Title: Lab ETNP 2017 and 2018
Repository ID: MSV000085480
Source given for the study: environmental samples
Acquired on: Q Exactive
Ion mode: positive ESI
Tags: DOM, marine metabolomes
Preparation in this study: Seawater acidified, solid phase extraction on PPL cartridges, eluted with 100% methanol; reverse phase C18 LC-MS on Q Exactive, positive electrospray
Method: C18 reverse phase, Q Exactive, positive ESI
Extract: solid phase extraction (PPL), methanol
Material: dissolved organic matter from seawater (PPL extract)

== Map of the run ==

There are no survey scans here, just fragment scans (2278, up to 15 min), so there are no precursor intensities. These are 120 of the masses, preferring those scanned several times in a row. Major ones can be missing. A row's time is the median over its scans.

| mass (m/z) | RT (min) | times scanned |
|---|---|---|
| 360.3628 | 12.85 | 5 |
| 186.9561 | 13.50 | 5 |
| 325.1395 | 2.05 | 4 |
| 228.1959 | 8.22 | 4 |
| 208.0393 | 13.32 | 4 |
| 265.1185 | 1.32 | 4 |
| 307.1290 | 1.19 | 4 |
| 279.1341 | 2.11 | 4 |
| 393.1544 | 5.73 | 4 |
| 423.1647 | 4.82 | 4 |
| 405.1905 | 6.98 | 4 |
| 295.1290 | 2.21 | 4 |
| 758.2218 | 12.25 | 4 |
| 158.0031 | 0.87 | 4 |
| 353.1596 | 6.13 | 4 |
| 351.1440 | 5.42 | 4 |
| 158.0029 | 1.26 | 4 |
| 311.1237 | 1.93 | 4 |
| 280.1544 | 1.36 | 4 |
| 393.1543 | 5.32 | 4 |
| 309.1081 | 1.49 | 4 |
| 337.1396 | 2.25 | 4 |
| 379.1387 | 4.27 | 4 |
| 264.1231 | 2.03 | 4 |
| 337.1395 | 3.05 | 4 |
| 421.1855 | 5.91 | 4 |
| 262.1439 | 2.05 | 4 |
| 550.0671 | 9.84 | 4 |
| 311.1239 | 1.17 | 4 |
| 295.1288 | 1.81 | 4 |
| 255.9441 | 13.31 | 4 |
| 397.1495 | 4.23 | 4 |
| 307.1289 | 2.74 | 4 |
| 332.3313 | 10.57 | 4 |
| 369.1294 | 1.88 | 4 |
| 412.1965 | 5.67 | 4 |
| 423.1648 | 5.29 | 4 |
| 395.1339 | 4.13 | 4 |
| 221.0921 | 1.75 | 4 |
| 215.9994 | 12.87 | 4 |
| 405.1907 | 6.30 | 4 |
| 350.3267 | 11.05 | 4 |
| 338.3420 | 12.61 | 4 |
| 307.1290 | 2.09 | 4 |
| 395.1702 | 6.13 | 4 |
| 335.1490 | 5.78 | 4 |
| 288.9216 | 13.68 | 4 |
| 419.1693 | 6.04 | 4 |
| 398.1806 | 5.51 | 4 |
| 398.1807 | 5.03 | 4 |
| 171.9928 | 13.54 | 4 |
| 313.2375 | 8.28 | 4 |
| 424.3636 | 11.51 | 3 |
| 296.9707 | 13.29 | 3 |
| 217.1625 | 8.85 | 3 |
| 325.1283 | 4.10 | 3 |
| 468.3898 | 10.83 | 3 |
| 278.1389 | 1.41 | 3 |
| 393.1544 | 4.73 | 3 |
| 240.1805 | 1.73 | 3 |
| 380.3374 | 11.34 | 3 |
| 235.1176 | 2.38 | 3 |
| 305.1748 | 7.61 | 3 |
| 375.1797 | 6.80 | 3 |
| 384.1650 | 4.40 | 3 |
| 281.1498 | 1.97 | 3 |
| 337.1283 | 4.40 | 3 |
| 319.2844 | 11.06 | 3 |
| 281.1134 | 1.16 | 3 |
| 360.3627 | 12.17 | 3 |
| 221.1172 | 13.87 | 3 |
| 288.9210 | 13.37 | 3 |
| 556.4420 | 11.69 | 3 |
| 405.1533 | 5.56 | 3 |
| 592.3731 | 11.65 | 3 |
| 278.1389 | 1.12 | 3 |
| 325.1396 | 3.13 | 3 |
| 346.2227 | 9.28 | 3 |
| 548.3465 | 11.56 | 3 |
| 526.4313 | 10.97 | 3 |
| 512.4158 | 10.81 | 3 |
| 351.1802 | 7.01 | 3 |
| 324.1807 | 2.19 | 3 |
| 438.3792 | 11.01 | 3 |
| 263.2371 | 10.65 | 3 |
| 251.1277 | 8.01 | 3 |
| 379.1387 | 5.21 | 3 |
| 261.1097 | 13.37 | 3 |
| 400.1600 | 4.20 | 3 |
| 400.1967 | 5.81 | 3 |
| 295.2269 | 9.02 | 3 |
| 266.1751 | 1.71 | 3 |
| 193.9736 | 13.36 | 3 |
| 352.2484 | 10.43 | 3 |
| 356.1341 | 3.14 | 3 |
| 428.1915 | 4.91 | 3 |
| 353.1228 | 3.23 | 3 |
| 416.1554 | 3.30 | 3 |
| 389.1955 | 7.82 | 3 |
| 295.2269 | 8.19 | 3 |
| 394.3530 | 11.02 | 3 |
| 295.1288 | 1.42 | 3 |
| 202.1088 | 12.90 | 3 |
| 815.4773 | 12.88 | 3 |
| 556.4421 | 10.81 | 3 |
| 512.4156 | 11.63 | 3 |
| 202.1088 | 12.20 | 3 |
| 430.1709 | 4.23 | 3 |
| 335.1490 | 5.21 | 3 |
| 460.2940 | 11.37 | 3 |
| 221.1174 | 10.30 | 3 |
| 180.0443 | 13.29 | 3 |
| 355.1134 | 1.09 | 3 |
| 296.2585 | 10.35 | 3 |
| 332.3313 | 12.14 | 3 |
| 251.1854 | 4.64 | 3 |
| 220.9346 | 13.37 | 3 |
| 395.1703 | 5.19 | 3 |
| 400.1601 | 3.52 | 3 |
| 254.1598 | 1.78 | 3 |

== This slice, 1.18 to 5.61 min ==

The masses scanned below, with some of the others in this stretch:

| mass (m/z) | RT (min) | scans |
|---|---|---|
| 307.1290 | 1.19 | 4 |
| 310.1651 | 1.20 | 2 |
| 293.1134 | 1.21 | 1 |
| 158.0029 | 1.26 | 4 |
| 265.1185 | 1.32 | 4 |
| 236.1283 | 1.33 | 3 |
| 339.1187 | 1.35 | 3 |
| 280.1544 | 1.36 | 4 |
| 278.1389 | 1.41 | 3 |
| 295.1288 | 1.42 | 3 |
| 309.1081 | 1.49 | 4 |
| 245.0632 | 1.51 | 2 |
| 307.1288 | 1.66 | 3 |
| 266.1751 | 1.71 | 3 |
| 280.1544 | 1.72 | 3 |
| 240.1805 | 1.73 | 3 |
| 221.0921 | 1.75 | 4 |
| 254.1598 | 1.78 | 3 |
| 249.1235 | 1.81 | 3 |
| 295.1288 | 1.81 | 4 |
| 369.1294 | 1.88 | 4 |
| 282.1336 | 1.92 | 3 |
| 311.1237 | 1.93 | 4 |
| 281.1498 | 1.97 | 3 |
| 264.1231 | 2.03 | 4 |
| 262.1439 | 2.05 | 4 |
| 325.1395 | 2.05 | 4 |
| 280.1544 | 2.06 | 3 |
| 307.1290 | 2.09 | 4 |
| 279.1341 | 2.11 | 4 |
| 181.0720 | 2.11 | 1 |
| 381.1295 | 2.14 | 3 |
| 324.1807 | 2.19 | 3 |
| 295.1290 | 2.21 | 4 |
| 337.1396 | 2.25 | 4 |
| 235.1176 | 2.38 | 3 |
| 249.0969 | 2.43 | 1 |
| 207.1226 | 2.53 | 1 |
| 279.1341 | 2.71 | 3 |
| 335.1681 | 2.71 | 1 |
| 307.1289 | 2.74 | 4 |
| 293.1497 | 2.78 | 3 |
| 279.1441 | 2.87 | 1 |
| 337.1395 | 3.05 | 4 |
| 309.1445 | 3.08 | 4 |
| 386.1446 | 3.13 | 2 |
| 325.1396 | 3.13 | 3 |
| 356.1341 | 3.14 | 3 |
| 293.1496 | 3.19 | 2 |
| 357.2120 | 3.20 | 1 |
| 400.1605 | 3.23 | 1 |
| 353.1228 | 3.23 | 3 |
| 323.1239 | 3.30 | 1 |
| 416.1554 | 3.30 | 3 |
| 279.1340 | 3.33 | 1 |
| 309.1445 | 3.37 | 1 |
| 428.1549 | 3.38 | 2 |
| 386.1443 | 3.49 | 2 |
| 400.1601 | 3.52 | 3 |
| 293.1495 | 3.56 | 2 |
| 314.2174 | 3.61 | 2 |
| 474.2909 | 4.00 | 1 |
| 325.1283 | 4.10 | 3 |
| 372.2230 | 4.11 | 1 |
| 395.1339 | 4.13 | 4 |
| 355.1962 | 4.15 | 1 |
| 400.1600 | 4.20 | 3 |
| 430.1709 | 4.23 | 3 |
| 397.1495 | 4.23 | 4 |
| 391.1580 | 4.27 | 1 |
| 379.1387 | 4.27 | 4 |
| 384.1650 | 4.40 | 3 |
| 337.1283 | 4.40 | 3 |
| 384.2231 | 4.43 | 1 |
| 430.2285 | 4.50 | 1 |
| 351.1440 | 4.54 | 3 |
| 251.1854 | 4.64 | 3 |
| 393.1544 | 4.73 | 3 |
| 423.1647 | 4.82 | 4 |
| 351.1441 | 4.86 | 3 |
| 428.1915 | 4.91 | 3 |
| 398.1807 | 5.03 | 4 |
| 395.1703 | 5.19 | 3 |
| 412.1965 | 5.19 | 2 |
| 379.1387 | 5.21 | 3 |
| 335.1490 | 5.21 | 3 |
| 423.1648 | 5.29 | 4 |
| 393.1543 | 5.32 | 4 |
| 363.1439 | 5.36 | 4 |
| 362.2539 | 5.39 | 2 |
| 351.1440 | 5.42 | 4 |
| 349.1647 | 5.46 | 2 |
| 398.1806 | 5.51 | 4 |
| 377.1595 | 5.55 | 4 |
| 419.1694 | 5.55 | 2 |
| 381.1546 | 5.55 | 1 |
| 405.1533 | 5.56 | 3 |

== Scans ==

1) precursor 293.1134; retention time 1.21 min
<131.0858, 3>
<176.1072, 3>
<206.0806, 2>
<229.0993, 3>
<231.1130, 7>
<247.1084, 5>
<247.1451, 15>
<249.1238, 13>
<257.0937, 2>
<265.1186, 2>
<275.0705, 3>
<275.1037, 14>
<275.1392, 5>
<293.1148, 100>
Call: C14H17N2O5+; most likely C14H16N2O5 as [M+H]+. No structure assigned.
Peaks:
  293.1148 = C14H17N2O5+ precursor
  275.1037 = C14H15N2O4+ loss of H2O
  265.1186 = C13H17N2O4+ loss of CO
  249.1238 = C13H17N2O3+ loss of CO2
  247.1084 = C13H15N2O3+ loss of CH2O2
  231.1130 = C13H15N2O2+ loss of CH2O3
  206.0806 = C11H12NO3+ loss of C3H5NO2
  176.1072 = C11H14NO+ loss of C3H3NO4
  131.0858 = C10H11+ loss of C4H6N2O5

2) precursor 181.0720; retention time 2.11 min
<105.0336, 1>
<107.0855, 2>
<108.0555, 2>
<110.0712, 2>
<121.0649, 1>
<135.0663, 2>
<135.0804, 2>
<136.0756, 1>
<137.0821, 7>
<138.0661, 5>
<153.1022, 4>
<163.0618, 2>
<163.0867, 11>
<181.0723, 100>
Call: C7H9N4O2+; most likely C7H8N4O2 as [M+H]+. No structure assigned.

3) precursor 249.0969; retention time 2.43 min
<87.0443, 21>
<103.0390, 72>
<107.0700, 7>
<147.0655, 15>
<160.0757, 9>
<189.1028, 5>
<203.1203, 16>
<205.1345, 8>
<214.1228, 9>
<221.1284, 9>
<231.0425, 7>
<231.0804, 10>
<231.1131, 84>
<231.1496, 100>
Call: Best ion formula, uncertain: C10H17O7+. This spectrum alone may not be enough to confirm it.

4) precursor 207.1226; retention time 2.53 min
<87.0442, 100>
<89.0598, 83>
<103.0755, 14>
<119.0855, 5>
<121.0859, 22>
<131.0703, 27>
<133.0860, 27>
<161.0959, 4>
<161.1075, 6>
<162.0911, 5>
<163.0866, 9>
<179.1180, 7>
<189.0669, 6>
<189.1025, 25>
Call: Formula candidates: C9H19O5+ 0.63. Top candidate: [M+H]+ of C9H18O5. If C9H19O5+: peaks explained: 133.0860 C6H13O3+, 131.0703 C6H11O3+, 121.0859 C5H13O3+, 103.0755 C5H11O2+, 89.0598 C4H9O2+, 87.0442 C4H7O2+.

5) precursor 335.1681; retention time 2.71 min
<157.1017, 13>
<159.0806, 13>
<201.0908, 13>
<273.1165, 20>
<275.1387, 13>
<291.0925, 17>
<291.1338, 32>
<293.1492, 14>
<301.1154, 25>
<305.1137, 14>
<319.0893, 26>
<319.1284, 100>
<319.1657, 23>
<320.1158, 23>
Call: Best ion formula, uncertain: C13H28NaO8+. Another ion of the same compound would help confirm this. Some main peaks are unassigned, so the spectrum may be mixed.

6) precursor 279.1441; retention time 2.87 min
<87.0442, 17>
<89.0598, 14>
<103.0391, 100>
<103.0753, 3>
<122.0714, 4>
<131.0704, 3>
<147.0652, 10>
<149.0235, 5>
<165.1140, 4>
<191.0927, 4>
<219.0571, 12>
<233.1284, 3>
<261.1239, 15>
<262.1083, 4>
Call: Formula candidates: C12H23O7+ 0.61. Top candidate: [M+H]+ of C12H22O7. If C12H23O7+: assigned product ions: 149.0235 C8H5O3+, 147.0652 C6H11O4+, 103.0391 C4H7O3+, 89.0598 C4H9O2+, 87.0442 C4H7O2+.

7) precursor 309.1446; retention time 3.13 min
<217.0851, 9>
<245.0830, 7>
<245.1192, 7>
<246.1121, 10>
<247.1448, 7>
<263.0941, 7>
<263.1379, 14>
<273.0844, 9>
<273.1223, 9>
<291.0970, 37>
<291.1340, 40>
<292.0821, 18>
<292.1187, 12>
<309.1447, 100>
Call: Composition C15H21N2O5+; not identified further.
Peaks:
  309.1447 = C15H21N2O5+ precursor
  292.1187 = C15H18NO5+ loss of NH3
  291.1340 = C15H19N2O4+ loss of H2O
  247.1448 = C14H19N2O2+ loss of CH2O3
  246.1121 = C14H16NO3+ loss of CH5NO2
  217.0851 = C13H13O3+ loss of C2H8N2O2

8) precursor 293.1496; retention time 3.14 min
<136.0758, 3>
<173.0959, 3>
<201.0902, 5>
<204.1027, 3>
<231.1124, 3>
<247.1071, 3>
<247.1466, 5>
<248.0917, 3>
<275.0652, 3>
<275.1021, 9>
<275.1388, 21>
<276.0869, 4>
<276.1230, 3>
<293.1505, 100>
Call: Composition C15H21N2O4+; not identified further.
Peaks:
  293.1505 = C15H21N2O4+ precursor
  276.1230 = C15H18NO4+ loss of NH3
  275.1388 = C15H19N2O3+ loss of H2O
  248.0917 = C13H14NO4+ loss of C2H7N
  247.1071 = C13H15N2O3+ loss of C2H6O
  231.1124 = C13H15N2O2+ loss of C2H6O2
  204.1027 = C12H14NO2+ loss of C3H7NO2
  201.0902 = C13H13O2+ loss of C2H8N2O2
  173.0959 = C12H13O+ loss of C3H8N2O3
  136.0758 = C8H10NO+ loss of C7H11NO3

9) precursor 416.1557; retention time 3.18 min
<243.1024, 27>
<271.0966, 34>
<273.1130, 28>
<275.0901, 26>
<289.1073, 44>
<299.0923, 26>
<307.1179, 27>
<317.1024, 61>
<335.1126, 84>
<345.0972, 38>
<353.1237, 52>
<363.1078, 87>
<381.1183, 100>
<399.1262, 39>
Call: C18H26NO10+; most likely C18H22O10 as [M+NH4]+. No structure assigned.
Peaks:
  381.1183 = C18H21O9+ loss of H2O + NH3
  363.1078 = C18H19O8+ loss of 2 H2O + NH3
  353.1237 = C17H21O8+ loss of CH5NO2
  345.0972 = C18H17O7+
  335.1126 = C17H19O7+
  317.1024 = C17H17O6+
  307.1179 = C16H19O6+ loss of C2H7NO4
  299.0923 = C17H15O5+
  289.1073 = C16H17O5+
  273.1130 = C16H17O4+
  271.0966 = C16H15O4+
  243.1024 = C15H15O3+

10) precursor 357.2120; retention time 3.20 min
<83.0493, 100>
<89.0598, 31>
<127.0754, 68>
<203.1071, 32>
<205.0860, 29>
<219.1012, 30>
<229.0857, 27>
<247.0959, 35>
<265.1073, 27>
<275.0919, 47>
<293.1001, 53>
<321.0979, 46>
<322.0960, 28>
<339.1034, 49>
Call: Low-mass fragments fit 127.0754 C7H11O2+, 89.0598 C4H9O2+, 83.0493 C5H7O+. Commonly read as 89.0598 (polyethylene glycol unit), though other structures fit.

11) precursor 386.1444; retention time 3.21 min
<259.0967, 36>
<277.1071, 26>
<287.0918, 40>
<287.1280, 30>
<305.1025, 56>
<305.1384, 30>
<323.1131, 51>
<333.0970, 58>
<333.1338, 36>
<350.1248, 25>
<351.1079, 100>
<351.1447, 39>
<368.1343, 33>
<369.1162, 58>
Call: Composition C17H24NO9+; not identified further.
Peaks:
  368.1343 = C17H22NO8+ loss of H2O
  351.1079 = C17H19O8+ loss of H2O + NH3
  333.0970 = C17H17O7+ loss of 2 H2O + NH3
  323.1131 = C16H19O7+ loss of CH5NO2
  305.1025 = C16H17O6+
  287.0918 = C16H15O5+
  277.1071 = C15H17O5+ loss of C2H7NO4
  259.0967 = C15H15O4+

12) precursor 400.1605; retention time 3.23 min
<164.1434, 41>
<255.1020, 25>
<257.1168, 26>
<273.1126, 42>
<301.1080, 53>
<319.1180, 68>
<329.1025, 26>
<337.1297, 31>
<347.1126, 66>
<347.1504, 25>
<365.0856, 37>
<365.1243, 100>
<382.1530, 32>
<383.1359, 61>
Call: Composition C18H26NO9+; not identified further.
Peaks:
  365.1243 = C18H21O8+ loss of H2O + NH3
  347.1126 = C18H19O7+ loss of 2 H2O + NH3
  329.1025 = C18H17O6+
  319.1180 = C17H19O6+
  301.1080 = C17H17O5+
  273.1126 = C16H17O4+
  257.1168 = C16H17O3+
  255.1020 = C16H15O3+
  164.1434 = C11H18N+

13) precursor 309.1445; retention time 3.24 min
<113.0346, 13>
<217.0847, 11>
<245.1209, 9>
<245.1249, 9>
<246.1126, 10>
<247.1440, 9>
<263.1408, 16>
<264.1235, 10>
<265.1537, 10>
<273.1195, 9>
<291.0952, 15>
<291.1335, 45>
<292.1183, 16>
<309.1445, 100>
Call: Composition C15H21N2O5+; not identified further.
Peaks:
  309.1445 = C15H21N2O5+ precursor
  292.1183 = C15H18NO5+ loss of NH3
  291.1335 = C15H19N2O4+ loss of H2O
  264.1235 = C14H18NO4+ loss of CH3NO
  247.1440 = C14H19N2O2+ loss of CH2O3
  246.1126 = C14H16NO3+ loss of CH5NO2
  113.0346 = C4H5N2O2+ loss of C11H16O3

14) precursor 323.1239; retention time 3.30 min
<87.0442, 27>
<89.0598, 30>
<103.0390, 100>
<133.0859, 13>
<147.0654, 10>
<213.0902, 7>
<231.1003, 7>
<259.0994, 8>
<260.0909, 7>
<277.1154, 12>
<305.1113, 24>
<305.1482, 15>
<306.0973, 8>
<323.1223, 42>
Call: Composition C15H19N2O6+; not identified further.
Peaks:
  323.1223 = C15H19N2O6+ precursor
  306.0973 = C15H16NO6+ loss of NH3
  213.0902 = C14H13O2+ loss of CH6N2O4
  147.0654 = C6H11O4+ loss of C9H8N2O2
  133.0859 = C6H13O3+ loss of C9H6N2O3
  103.0390 = C4H7O3+
  89.0598 = C4H9O2+
  87.0442 = C4H7O2+

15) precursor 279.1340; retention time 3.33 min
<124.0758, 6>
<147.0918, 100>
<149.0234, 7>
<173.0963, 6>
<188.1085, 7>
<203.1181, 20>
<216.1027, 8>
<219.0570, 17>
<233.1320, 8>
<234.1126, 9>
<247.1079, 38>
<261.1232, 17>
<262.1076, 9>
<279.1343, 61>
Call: C14H19N2O4+; most likely C14H18N2O4 as [M+H]+. No structure assigned.
Peaks:
  279.1343 = C14H19N2O4+ precursor
  262.1076 = C14H16NO4+ loss of NH3
  261.1232 = C14H17N2O3+ loss of H2O
  247.1079 = C13H15N2O3+ loss of CH4O
  234.1126 = C13H16NO3+ loss of CH3NO
  216.1027 = C13H14NO2+ loss of CH5NO2
  203.1181 = C12H15N2O+ loss of C2H4O3
  173.0963 = C12H13O+ loss of C2H6N2O3
  149.0234 = C8H5O3+ loss of C6H14N2O
  147.0918 = C9H11N2+ loss of C5H8O4
  124.0758 = C7H10NO+ loss of C7H9NO3
Possible structures for C14H18N2O4 [M+H]+ (probability):
  alpha-ribazole, Cc1cc2ncn(C3OC(CO)C(O)C3O)c2cc1C 0.13
  other 0.87

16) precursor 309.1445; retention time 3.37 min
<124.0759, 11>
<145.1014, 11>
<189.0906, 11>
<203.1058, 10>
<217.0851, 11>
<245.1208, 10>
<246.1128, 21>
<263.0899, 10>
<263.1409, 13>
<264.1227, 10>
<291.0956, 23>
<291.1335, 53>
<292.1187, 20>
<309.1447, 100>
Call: Composition C15H21N2O5+; not identified further.
Peaks:
  309.1447 = C15H21N2O5+ precursor
  292.1187 = C15H18NO5+ loss of NH3
  291.1335 = C15H19N2O4+ loss of H2O
  264.1227 = C14H18NO4+ loss of CH3NO
  246.1128 = C14H16NO3+ loss of CH5NO2
  217.0851 = C13H13O3+ loss of C2H8N2O2
  189.0906 = C12H13O2+ loss of C3H8N2O3
  145.1014 = C11H13+ loss of C4H8N2O5
  124.0759 = C7H10NO+ loss of C8H11NO4

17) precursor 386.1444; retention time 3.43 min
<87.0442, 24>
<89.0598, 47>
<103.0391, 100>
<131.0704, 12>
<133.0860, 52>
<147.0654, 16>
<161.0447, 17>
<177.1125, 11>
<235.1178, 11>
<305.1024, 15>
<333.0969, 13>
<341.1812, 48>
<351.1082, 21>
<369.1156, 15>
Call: C17H24NO9+; most likely C17H20O9 as [M+NH4]+. No structure assigned.
Peaks:
  351.1082 = C17H19O8+ loss of H2O + NH3
  333.0969 = C17H17O7+ loss of 2 H2O + NH3
  305.1024 = C16H17O6+
  235.1178 = C10H19O6+ loss of C7H5NO3
  177.1125 = C8H17O4+
  161.0447 = C6H9O5+
  147.0654 = C6H11O4+
  133.0860 = C6H13O3+
  131.0704 = C6H11O3+
  103.0391 = C4H7O3+
  89.0598 = C4H9O2+
  87.0442 = C4H7O2+

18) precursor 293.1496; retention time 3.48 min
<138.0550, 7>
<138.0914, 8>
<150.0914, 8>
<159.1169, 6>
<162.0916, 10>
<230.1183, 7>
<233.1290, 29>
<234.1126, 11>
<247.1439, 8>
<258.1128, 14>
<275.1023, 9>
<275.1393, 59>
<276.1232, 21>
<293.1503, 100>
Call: Composition C15H21N2O4+; not identified further.
Peaks:
  293.1503 = C15H21N2O4+ precursor
  276.1232 = C15H18NO4+ loss of NH3
  275.1393 = C15H19N2O3+ loss of H2O
  258.1128 = C15H16NO3+ loss of H2O + NH3
  247.1439 = C14H19N2O2+ loss of CH2O2
  234.1126 = C13H16NO3+ loss of C2H5NO
  233.1290 = C13H17N2O2+ loss of C2H4O2
  230.1183 = C14H16NO2+ loss of CH5NO2
  162.0916 = C10H12NO+ loss of C5H9NO3
  159.1169 = C12H15+ loss of C3H6N2O4
  150.0914 = C9H12NO+ loss of C6H9NO3
  138.0914 = C8H12NO+ loss of C7H9NO3
  138.0550 = C7H8NO2+ loss of C8H13NO2
Possible structures for C15H20N2O4 [M+H]+ (probability):
  Bripiodionen, CC(C)C1OC(=C2C(=O)C(CC(N)=O)N=C2O)C=CC1C 0.11
  Epiderstatin, CC1CC(C)C(O)=NC1=CC(=O)CC1CC(=O)N=C(O)C1 0.11
  other 0.78

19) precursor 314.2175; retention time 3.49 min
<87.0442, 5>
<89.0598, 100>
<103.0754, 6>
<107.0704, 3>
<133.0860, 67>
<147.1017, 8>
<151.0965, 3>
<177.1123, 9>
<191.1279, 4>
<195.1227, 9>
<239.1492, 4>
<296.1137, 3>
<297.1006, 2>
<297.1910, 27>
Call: C13H32NO7+; most likely C13H28O7 as [M+NH4]+. No structure assigned.
Peaks:
  297.1910 = C13H29O7+ loss of NH3
  239.1492 = C10H23O6+ loss of C3H9NO
  195.1227 = C8H19O5+ loss of C5H13NO2
  147.1017 = C7H15O3+
  133.0860 = C6H13O3+
  103.0754 = C5H11O2+
  89.0598 = C4H9O2+
  87.0442 = C4H7O2+

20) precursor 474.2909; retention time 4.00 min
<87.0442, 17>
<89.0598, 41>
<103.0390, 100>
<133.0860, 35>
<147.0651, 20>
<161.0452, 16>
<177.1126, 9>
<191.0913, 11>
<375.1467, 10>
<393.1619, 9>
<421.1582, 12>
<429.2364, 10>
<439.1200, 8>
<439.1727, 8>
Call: C20H44NO11+; most likely C20H40O11 as [M+NH4]+. No structure assigned. A better scan would help confirm this.
Peaks:
  191.0913 = C8H15O5+
  177.1126 = C8H17O4+
  161.0452 = C6H9O5+
  147.0651 = C6H11O4+
  133.0860 = C6H13O3+
  103.0390 = C4H7O3+
  89.0598 = C4H9O2+
  87.0442 = C4H7O2+
Possible structures for C20H40O11 [M+NH4]+ (probability):
  CCOC(=O)COCCOCCOCCOCCOCCOCCOCCOCCO (in silico) 0.18
  other 0.82

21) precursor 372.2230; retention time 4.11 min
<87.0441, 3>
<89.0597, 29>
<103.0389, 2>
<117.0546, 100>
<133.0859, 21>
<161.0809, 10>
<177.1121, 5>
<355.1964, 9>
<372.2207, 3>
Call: [M+NH4]+ of C15H30O9, probably COC(=O)COCCOCCOCCOCCOCCOCCO.
Peaks:
  372.2207 = C15H34NO9+ precursor
  355.1964 = C15H31O9+ loss of NH3
  177.1121 = C8H17O4+ from *CCOCCOCCOCCO
  161.0809 = C7H13O4+
  133.0859 = C6H13O3+ from *CCOCCOCCO
  117.0546 = C5H9O3+
  89.0597 = C4H9O2+ from *CCOCCO
Possible structures for C15H30O9 [M+NH4]+ (probability):
  COC(=O)COCCOCCOCCOCCOCCOCCO 0.73
  O=C(O)CCOCCOCCOCCOCCOCCOCCO 0.05
  other 0.22

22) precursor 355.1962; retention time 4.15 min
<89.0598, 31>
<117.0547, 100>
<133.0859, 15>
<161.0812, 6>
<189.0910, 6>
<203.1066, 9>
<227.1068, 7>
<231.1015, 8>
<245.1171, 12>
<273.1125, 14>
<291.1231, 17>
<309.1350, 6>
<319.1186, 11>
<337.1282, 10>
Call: Appears at about the same time as scan 21, and together they fit one molecule, C15H30O9, as [M+NH4]+ there and [M+H]+ here. [M+H]+ of C15H30O9; a weak lead is COC(=O)COCCOCCOCCOCCOCCOCCO or something close to it. Class: Carboxylic acids and derivatives.
Peaks:
  189.0910 = C12H13O2+
  161.0812 = C7H13O4+ loss of C8H18O5
  133.0859 = C6H13O3+
  117.0547 = C5H9O3+
  89.0598 = C4H9O2+
Possible structures for C15H30O9 [M+H]+ (probability):
  COC(=O)COCCOCCOCCOCCOCCOCCO 0.27
  other 0.73

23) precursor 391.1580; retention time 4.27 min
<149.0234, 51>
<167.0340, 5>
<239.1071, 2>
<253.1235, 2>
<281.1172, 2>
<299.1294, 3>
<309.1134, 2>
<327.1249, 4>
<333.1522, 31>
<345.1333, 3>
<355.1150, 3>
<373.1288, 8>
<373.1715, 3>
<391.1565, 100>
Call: C15H28NaO10+; most likely C15H28O10 as [M+Na]+. No structure assigned. Another ion of the same compound would help confirm this.
Peaks:
  391.1565 = C15H28NaO10+ precursor
  333.1522 = C13H26NaO8+ loss of C2H2O2
  167.0340 = C8H7O4+
  149.0234 = C8H5O3+

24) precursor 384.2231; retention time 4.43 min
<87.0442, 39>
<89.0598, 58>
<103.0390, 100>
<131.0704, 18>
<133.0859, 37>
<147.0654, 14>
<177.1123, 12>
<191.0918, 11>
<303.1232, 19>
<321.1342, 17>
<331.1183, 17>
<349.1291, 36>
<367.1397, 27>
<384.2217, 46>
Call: C16H34NO9+; most likely C16H30O9 as [M+NH4]+. No structure assigned.
Peaks:
  384.2217 = C16H34NO9+ precursor
  191.0918 = C8H15O5+ loss of C8H19NO4
  177.1123 = C8H17O4+
  147.0654 = C6H11O4+
  133.0859 = C6H13O3+
  131.0704 = C6H11O3+
  103.0390 = C4H7O3+
  89.0598 = C4H9O2+
  87.0442 = C4H7O2+

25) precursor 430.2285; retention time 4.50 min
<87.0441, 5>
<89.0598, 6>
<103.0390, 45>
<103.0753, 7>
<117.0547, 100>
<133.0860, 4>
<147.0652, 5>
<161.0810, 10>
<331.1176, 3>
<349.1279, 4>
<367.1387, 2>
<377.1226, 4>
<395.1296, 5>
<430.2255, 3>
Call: [M+NH4]+ of C17H32O11, probably COC(=O)COCCOCCOCCOCCOCCOCCOCC(=O)O.
Peaks:
  430.2255 = C17H36NO11+ precursor
  161.0810 = C7H13O4+ from *CCOCCOCC(=O)OC
  147.0652 = C6H11O4+
  133.0860 = C6H13O3+
  117.0547 = C5H9O3+ from *CCOCC(=O)OC
  103.0753 = C5H11O2+
  103.0390 = C4H7O3+
  89.0598 = C4H9O2+
  87.0441 = C4H7O2+
Possible structures for C17H32O11 [M+NH4]+ (probability):
  COC(=O)COCCOCCOCCOCCOCCOCCOCC(=O)O 0.73
  other 0.27

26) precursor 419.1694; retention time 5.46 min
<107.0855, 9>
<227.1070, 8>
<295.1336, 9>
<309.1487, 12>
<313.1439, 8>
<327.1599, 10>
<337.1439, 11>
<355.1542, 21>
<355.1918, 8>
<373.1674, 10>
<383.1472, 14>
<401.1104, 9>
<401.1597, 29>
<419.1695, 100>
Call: Composition C22H27O8+; not identified further.
Peaks:
  419.1695 = C22H27O8+ precursor
  401.1597 = C22H25O7+ loss of H2O
  355.1542 = C21H23O5+ loss of CH2O2 + H2O
  337.1439 = C21H21O4+
  327.1599 = C20H23O4+ loss of C2H4O4
  313.1439 = C19H21O4+ loss of C3H6O4
  309.1487 = C20H21O3+ loss of C2H6O5
  295.1336 = C19H19O3+ loss of C3H8O5
  227.1070 = C15H15O2+ loss of C7H12O6
  107.0855 = C8H11+

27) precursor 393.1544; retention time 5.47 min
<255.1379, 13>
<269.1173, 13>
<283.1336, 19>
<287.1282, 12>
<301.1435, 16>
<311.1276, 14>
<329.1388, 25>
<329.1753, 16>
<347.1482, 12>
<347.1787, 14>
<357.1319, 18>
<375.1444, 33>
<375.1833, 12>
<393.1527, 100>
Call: Composition C20H25O8+; not identified further.
Peaks:
  393.1527 = C20H25O8+ precursor
  375.1444 = C20H23O7+ loss of H2O
  347.1482 = C19H23O6+ loss of CH2O2
  329.1388 = C19H21O5+ loss of CH2O2 + H2O
  311.1276 = C19H19O4+
  301.1435 = C18H21O4+ loss of C2H4O4
  287.1282 = C17H19O4+ loss of C3H6O4
  283.1336 = C18H19O3+ loss of C2H6O5
  269.1173 = C17H17O3+ loss of C3H8O5
  255.1379 = C17H19O2+ loss of C3H6O6

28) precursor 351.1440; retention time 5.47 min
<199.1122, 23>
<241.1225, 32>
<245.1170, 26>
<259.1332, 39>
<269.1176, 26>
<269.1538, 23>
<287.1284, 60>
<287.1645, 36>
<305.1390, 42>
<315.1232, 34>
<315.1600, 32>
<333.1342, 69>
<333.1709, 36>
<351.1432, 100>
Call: C18H23O7+; most likely C18H22O7 as [M+H]+. No structure assigned.
Peaks:
  351.1432 = C18H23O7+ precursor
  333.1342 = C18H21O6+ loss of H2O
  315.1232 = C18H19O5+ loss of 2 H2O
  305.1390 = C17H21O5+ loss of CH2O2
  287.1284 = C17H19O4+ loss of CH2O2 + H2O
  269.1176 = C17H17O3+
  259.1332 = C16H19O3+ loss of C2H4O4
  245.1170 = C15H17O3+ loss of C3H6O4
  241.1225 = C16H17O2+ loss of C2H6O5
  199.1122 = C14H15O+ loss of C4H8O6

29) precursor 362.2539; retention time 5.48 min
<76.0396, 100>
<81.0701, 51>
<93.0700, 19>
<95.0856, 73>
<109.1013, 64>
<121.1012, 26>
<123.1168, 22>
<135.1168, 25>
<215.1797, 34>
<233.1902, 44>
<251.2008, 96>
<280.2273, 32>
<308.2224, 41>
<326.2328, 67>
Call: C18H36NO6+; most likely C18H35NO6 as [M+H]+. No structure assigned.
Peaks:
  326.2328 = C18H32NO4+ loss of 2 H2O
  308.2224 = C18H30NO3+ loss of 3 H2O
  280.2273 = C17H30NO2+
  251.2008 = C16H27O2+
  233.1902 = C16H25O+
  215.1797 = C16H23+
  135.1168 = C10H15+
  123.1168 = C9H15+
  121.1012 = C9H13+
  109.1013 = C8H13+
  95.0856 = C7H11+
  93.0700 = C7H9+
  81.0701 = C6H9+
  76.0396 = C2H6NO2+
Possible structures for C18H35NO6 [M+H]+ (probability):
  O=C(O)CNC(=O)CCCCCCCC(O)C(O)CCCCCCO (in silico) 0.16
  other 0.84

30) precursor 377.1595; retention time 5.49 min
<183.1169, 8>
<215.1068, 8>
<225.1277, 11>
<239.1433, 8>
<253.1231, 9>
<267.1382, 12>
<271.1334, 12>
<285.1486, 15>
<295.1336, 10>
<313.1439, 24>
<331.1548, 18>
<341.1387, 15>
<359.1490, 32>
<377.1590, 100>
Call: Composition C20H25O7+; not identified further.
Peaks:
  377.1590 = C20H25O7+ precursor
  359.1490 = C20H23O6+ loss of H2O
  341.1387 = C20H21O5+ loss of 2 H2O
  331.1548 = C19H23O5+ loss of CH2O2
  313.1439 = C19H21O4+ loss of CH2O2 + H2O
  295.1336 = C19H19O3+
  285.1486 = C18H21O3+ loss of C2H4O4
  271.1334 = C17H19O3+ loss of C3H6O4
  267.1382 = C18H19O2+ loss of C2H6O5
  253.1231 = C17H17O2+ loss of C3H8O5
  239.1433 = C17H19O+ loss of C3H6O6
  225.1277 = C16H17O+ loss of C4H8O6
  215.1068 = C14H15O2+ loss of C6H10O5
  183.1169 = C14H15+ loss of C6H10O7

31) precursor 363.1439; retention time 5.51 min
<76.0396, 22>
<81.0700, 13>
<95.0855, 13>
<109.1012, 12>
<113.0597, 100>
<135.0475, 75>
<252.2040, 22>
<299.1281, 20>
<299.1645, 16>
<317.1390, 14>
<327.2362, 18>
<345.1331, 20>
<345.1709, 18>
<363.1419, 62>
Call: C19H23O7+; most likely C19H22O7 as [M+H]+. No structure assigned.
Peaks:
  363.1419 = C19H23O7+ precursor
  345.1331 = C19H21O6+ loss of H2O
  317.1390 = C18H21O5+ loss of CH2O2
  299.1281 = C18H19O4+ loss of CH2O2 + H2O
  113.0597 = C6H9O2+
  109.1012 = C8H13+
  95.0855 = C7H11+
  81.0700 = C6H9+

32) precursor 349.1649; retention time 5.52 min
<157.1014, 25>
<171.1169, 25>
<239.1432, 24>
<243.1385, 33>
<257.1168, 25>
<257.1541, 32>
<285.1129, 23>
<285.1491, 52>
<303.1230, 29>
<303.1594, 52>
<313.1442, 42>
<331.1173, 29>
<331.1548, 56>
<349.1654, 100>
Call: Composition C19H25O6+; not identified further.
Peaks:
  349.1654 = C19H25O6+ precursor
  331.1548 = C19H23O5+ loss of H2O
  313.1442 = C19H21O4+ loss of 2 H2O
  303.1594 = C18H23O4+ loss of CH2O2
  303.1230 = C17H19O5+ loss of C2H6O
  285.1491 = C18H21O3+ loss of CH2O2 + H2O
  285.1129 = C17H17O4+
  257.1541 = C17H21O2+ loss of C2H4O4
  257.1168 = C16H17O3+ loss of C3H8O3
  243.1385 = C16H19O2+ loss of C3H6O4
  239.1432 = C17H19O+ loss of C2H6O5
  171.1169 = C13H15+ loss of C6H10O6
  157.1014 = C12H13+ loss of C7H12O6

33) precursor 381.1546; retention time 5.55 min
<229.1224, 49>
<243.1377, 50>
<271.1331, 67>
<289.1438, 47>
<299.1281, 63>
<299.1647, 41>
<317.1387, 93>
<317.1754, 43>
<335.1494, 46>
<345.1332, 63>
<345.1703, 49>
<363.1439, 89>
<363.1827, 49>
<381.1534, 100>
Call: Composition C19H25O8+; not identified further.
Peaks:
  381.1534 = C19H25O8+ precursor
  363.1439 = C19H23O7+ loss of H2O
  345.1332 = C19H21O6+ loss of 2 H2O
  335.1494 = C18H23O6+ loss of CH2O2
  317.1387 = C18H21O5+ loss of CH2O2 + H2O
  299.1281 = C18H19O4+
  289.1438 = C17H21O4+ loss of C2H4O4
  271.1331 = C17H19O3+ loss of C2H6O5
  243.1377 = C16H19O2+ loss of C3H6O6
  229.1224 = C15H17O2+ loss of C4H8O6

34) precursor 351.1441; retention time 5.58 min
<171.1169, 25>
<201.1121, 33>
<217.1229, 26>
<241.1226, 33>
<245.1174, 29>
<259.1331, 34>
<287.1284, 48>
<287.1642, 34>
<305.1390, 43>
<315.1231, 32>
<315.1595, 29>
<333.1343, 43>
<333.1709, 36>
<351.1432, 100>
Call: C18H23O7+; most likely C18H22O7 as [M+H]+. No structure assigned.
Peaks:
  351.1432 = C18H23O7+ precursor
  333.1343 = C18H21O6+ loss of H2O
  315.1231 = C18H19O5+ loss of 2 H2O
  305.1390 = C17H21O5+ loss of CH2O2
  287.1284 = C17H19O4+ loss of CH2O2 + H2O
  259.1331 = C16H19O3+ loss of C2H4O4
  245.1174 = C15H17O3+ loss of C3H6O4
  241.1226 = C16H17O2+ loss of C2H6O5
  217.1229 = C14H17O2+ loss of C4H6O5
  201.1121 = C10H17O4+ loss of C8H6O3
  171.1169 = C13H15+ loss of C5H8O7

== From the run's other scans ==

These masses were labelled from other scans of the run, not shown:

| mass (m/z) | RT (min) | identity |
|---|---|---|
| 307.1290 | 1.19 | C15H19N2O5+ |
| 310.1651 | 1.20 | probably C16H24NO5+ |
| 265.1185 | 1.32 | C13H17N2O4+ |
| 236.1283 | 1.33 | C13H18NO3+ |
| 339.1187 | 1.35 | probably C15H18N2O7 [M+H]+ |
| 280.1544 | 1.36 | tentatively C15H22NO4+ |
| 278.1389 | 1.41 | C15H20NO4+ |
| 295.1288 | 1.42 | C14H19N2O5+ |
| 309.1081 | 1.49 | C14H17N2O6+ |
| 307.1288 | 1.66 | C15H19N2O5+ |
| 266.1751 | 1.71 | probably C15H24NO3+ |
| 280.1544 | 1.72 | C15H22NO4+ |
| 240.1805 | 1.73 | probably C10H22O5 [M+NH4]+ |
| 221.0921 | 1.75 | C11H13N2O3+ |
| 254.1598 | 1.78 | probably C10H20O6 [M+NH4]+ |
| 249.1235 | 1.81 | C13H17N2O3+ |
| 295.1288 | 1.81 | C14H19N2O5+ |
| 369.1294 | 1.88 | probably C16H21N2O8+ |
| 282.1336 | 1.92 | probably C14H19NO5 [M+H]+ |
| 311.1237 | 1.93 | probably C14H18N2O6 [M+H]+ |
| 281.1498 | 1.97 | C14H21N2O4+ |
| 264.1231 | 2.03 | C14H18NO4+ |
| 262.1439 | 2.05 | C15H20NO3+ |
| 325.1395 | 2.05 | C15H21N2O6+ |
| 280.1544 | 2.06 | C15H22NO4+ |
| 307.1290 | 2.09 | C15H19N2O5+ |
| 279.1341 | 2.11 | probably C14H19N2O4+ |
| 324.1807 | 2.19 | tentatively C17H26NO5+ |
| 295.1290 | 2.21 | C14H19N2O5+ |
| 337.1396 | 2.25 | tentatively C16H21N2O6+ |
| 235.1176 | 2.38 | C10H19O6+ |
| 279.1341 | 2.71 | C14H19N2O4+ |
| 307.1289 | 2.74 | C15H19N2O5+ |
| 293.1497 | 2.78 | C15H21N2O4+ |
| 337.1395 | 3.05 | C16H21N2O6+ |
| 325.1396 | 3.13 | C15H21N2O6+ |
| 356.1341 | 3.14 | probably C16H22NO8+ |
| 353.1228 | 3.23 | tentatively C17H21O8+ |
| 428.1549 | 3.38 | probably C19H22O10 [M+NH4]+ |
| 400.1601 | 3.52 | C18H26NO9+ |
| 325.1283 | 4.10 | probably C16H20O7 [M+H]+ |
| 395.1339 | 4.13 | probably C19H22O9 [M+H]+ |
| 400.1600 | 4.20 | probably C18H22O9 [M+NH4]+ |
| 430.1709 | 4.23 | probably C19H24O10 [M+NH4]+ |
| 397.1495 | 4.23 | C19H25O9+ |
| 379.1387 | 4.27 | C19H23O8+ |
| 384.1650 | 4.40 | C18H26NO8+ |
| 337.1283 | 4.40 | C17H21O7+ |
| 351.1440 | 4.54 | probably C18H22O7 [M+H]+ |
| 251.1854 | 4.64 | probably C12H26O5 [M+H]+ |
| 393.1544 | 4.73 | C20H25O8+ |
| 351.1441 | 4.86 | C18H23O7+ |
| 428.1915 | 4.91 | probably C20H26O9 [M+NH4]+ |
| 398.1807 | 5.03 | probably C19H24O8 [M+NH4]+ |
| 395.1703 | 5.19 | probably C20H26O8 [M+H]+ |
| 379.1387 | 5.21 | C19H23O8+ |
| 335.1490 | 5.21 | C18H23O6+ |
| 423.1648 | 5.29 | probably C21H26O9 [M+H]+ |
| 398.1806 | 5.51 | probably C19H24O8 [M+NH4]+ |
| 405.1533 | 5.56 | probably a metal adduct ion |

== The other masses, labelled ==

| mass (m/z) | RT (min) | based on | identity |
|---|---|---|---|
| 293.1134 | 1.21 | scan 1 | probably C14H16N2O5 [M+H]+ |
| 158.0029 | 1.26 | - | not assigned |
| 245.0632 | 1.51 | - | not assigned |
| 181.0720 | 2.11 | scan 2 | probably C7H8N4O2 [M+H]+ |
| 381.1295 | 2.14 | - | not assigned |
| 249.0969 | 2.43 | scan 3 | tentatively C10H17O7+ |
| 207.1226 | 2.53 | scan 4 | not assigned |
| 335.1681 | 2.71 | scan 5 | tentatively C13H28NaO8+ (the spectrum may be mixed) |
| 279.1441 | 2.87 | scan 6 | not assigned |
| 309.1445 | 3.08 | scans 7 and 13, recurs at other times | C15H21N2O5+ (perhaps background, or a peak's tail) |
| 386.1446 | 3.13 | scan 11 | C17H24NO9+ |
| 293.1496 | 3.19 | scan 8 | C15H21N2O4+ |
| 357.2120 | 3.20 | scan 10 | not assigned |
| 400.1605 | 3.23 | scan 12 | C18H26NO9+ |
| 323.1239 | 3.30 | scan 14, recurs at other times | C15H19N2O6+ (perhaps background, or a peak's tail) |
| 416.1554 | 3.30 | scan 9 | probably C18H22O10 [M+NH4]+ |
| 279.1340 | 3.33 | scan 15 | probably C14H18N2O4 [M+H]+ |
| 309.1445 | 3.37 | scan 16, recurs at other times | C15H21N2O5+ (perhaps background, or a peak's tail) |
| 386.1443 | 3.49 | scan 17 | probably C17H20O9 [M+NH4]+ |
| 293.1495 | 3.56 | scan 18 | C15H21N2O4+ |
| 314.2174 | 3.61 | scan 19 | probably C13H28O7 [M+NH4]+ |
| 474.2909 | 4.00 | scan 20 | probably C20H40O11 [M+NH4]+ |
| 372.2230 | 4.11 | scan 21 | likely COC(=O)COCCOCCOCCOCCOCCOCCO, C15H30O9 [M+NH4]+, usually a lab contaminant |
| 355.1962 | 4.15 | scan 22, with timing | probably [M+H]+ of the molecule that gives 372.2230 (likely COC(=O)COCCOCCOCCOCCOCCOCCO), usually a lab contaminant |
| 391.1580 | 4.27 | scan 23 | probably C15H28O10 [M+Na]+ |
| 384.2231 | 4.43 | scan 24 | probably C16H30O9 [M+NH4]+ |
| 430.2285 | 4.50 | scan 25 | likely COC(=O)COCCOCCOCCOCCOCCOCCOCC(=O)O, C17H32O11 [M+NH4]+, usually a lab contaminant |
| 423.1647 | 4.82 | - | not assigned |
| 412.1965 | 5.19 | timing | probably [M+NH4]+ of the molecule that gives 395.1703 (C20H26O8) |
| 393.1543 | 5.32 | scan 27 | C20H25O8+ |
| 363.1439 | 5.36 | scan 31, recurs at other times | probably C19H22O7 [M+H]+ (perhaps background, or a peak's tail) |
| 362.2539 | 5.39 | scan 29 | probably C18H35NO6 [M+H]+ |
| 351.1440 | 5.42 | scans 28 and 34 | probably C18H22O7 [M+H]+ |
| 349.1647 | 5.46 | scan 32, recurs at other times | C19H25O6+ (perhaps background, or a peak's tail) |
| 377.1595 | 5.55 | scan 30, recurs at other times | C20H25O7+ (perhaps background, or a peak's tail) |
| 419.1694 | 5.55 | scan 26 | C22H27O8+ |
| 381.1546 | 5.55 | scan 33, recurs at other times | C19H25O8+ (perhaps background, or a peak's tail) |

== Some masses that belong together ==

- At 4.11 min, 2 masses probably come from one molecule, likely COC(=O)COCCOCCOCCOCCOCCOCCO (C15H30O9), usually a lab contaminant: 372.2230 [M+NH4]+ and 355.1962 [M+H]+.
- At 5.19 min, 2 masses probably come from one molecule, C20H26O8: 395.1703 [M+H]+ and 412.1965 [M+NH4]+.